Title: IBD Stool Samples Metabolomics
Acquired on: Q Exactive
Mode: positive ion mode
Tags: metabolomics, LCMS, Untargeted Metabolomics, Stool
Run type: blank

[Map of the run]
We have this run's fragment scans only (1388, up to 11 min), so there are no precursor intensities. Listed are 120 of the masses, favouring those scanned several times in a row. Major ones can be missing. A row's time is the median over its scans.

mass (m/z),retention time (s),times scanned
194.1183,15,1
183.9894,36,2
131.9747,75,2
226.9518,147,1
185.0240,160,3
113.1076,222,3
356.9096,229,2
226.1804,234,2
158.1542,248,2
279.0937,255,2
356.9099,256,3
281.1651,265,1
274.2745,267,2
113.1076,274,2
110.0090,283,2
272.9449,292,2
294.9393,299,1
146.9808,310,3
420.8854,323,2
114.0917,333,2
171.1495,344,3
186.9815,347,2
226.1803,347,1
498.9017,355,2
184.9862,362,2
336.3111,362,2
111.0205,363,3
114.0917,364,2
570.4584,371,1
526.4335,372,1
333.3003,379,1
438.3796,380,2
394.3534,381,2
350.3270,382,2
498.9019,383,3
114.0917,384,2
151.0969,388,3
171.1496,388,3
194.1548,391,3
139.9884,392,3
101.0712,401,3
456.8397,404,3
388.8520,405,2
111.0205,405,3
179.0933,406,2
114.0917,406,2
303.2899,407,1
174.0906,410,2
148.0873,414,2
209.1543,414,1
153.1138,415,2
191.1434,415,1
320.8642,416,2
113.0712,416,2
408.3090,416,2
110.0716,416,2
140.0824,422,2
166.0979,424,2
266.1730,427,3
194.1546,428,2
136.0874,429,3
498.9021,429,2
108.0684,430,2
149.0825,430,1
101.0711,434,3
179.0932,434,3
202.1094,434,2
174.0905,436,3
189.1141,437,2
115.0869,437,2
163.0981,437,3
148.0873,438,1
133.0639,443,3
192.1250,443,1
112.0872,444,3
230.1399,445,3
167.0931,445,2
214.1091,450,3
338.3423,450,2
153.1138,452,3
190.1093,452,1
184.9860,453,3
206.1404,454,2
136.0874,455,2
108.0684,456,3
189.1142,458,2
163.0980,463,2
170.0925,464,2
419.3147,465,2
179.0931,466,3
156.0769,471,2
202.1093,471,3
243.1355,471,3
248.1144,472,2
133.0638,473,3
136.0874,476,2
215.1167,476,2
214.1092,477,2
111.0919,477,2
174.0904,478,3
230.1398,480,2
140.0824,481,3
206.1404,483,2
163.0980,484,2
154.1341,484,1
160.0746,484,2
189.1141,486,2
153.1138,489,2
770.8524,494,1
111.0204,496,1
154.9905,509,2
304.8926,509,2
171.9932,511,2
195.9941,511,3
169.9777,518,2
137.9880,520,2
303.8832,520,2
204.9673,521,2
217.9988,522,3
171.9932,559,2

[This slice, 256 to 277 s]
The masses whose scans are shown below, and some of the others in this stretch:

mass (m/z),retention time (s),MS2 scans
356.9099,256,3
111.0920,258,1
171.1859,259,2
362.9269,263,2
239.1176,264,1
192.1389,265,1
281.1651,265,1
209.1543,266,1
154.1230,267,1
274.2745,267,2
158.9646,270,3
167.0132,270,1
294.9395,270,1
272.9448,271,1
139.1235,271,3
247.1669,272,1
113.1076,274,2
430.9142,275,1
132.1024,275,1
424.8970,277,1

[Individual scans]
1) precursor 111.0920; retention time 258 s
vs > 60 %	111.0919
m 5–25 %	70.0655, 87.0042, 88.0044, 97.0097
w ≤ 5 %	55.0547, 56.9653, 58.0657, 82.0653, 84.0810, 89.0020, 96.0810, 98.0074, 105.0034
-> Best ion formula, uncertain: C6H11N2+. This spectrum alone may not be enough to confirm it.

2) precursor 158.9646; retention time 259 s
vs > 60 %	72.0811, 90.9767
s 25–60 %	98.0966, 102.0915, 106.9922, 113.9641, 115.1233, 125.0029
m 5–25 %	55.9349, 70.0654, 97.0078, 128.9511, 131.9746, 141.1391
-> No formula scored well. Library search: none.

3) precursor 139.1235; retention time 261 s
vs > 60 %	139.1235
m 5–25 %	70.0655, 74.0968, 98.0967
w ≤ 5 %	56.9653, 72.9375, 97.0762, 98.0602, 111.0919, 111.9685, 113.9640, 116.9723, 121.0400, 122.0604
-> Best ion formula, uncertain: C8H15N2+. This scan alone may not settle the call. Estimated probability 0.81.
Peaks: 70.0655 C4H8N+ (loss of C4H7N); 74.0968 C4H12N+ (loss of C4H3N); 97.0762 C5H9N2+ (loss of C3H6); 98.0967 C6H12N+ (loss of C2H3N); 111.0919 C6H11N2+ (loss of C2H4); 139.1235 C8H15N2+ precursor

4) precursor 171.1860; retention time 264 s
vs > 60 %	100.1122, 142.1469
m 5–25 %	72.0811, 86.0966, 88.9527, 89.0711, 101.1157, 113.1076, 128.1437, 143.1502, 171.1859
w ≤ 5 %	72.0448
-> Likely formula C10H22N2 ([M+H]+, ion C10H23N2+). Estimated probability 0.89.
Ranked candidates for C10H22N2 [M+H]+: N,N,N',N'-tetraethylethene-1,2-diamine, CCN(C=CN(CC)CC)CC, p=0.17; something else, p=0.83
Peaks: 72.0811 C4H10N+ (loss of C6H13N); 86.0966 C5H12N+ (loss of C5H11N); 100.1122 C6H14N+ (loss of C4H9N); 113.1076 C6H13N2+ (loss of C4H10); 128.1437 C8H18N+ (loss of C2H5N); 171.1859 C10H23N2+ precursor

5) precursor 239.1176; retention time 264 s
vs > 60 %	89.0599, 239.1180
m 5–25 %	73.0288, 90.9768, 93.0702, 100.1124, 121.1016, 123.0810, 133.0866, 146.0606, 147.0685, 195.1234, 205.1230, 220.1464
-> Best ion formula, uncertain: C15H15N2O+. This scan alone may not settle the call.

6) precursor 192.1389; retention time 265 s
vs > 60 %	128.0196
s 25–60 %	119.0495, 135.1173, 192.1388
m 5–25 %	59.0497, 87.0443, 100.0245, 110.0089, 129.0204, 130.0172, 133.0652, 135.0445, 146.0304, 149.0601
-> Best ion formula, uncertain: C12H18NO+. Much of the strong signal is not assigned to this ion.

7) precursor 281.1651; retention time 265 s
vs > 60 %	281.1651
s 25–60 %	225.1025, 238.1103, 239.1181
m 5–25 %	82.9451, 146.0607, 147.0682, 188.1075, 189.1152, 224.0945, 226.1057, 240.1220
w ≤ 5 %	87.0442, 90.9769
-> Best ion formula, uncertain: C18H21N2O+. Estimated probability 0.73.
Peaks: 146.0607 C9H8NO+; 147.0682 C9H9NO+•; 188.1075 C12H14NO+ (loss of C6H7N); 189.1152 C12H15NO+•; 225.1025 C14H13N2O+ (loss of C4H8); 238.1103 C15H14N2O+•; 239.1181 C15H15N2O+ (loss of C3H6); 281.1651 C18H21N2O+ precursor

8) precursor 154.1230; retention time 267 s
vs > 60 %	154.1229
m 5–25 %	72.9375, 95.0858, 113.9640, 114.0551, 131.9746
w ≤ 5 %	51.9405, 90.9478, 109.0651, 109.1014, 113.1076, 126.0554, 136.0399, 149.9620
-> Best ion formula, uncertain: C9H16NO+. This scan alone may not settle the call.

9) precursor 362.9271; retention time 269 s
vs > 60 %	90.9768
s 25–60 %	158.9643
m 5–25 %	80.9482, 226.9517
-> Likely salt cluster ion. Estimated probability 0.94.

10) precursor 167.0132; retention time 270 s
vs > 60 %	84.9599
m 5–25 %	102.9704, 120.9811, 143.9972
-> Likely inorganic or metal-containing ion. Estimated probability 0.80.

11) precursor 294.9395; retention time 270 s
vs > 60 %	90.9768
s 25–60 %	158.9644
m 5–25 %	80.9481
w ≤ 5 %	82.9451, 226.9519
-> Likely salt cluster ion. Estimated probability 0.80.

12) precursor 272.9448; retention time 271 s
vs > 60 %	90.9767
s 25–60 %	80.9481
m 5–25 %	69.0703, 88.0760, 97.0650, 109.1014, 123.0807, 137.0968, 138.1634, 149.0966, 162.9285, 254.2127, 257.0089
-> Likely inorganic or metal-containing ion. Estimated probability 0.80.

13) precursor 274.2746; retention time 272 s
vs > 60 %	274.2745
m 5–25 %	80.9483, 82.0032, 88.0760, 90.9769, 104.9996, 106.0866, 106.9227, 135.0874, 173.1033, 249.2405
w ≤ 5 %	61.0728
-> Composition C16H36NO2+; not identified further. This scan alone may not settle the call.

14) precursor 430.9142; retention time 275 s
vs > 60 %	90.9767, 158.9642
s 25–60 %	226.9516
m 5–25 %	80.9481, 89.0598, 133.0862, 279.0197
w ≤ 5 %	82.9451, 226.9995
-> Likely salt cluster ion. Estimated probability 0.84.

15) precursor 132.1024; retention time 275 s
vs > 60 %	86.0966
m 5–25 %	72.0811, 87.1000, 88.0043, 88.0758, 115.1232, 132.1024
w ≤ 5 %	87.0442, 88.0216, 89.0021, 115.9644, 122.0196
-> [M+H]+ of C6H13NO2; a weak lead is Leucine, CC(C)CC(N)C(=O)O or something close to it. Estimated probability 0.69. Class: Carboxylic acids and derivatives.
Peaks: 72.0811 C4H10N+ (loss of C2H4O2); 86.0966 C5H12N+ (loss of CH2O2); 87.0442 C4H7O2+ (loss of C2H7N); 88.0758 C4H10NO+ (loss of C2H4O); 132.1024 C6H14NO2+ precursor

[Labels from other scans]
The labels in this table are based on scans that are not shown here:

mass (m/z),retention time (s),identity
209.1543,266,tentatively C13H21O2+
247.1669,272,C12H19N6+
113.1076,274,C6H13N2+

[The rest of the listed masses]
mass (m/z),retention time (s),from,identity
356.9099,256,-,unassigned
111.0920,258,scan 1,tentatively C6H11N2+
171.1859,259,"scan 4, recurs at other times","probably C10H22N2 [M+H]+ (perhaps background, or a peak's tail)"
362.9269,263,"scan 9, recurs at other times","probably a salt cluster ion (perhaps background, or a peak's tail)"
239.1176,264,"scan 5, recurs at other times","tentatively C15H15N2O+ (perhaps background, or a peak's tail)"
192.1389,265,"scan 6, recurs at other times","tentatively C12H18NO+ (the spectrum may be mixed) (perhaps background, or a peak's tail)"
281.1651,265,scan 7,tentatively C18H21N2O+
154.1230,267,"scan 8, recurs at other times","tentatively C9H16NO+ (perhaps background, or a peak's tail)"
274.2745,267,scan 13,probably C16H36NO2+
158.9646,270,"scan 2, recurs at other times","unassigned (perhaps background, or a peak's tail)"
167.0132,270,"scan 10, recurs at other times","probably an inorganic or metal-containing ion (perhaps background, or a peak's tail)"
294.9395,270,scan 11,probably a salt cluster ion
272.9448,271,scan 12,probably an inorganic or metal-containing ion
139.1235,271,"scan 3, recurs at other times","tentatively C8H15N2+ (perhaps background, or a peak's tail)"
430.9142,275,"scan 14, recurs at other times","probably a salt cluster ion (perhaps background, or a peak's tail)"
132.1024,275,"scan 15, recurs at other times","tentatively Leucine or an isomer, C6H13NO2 [M+H]+ (perhaps background, or a peak's tail)"
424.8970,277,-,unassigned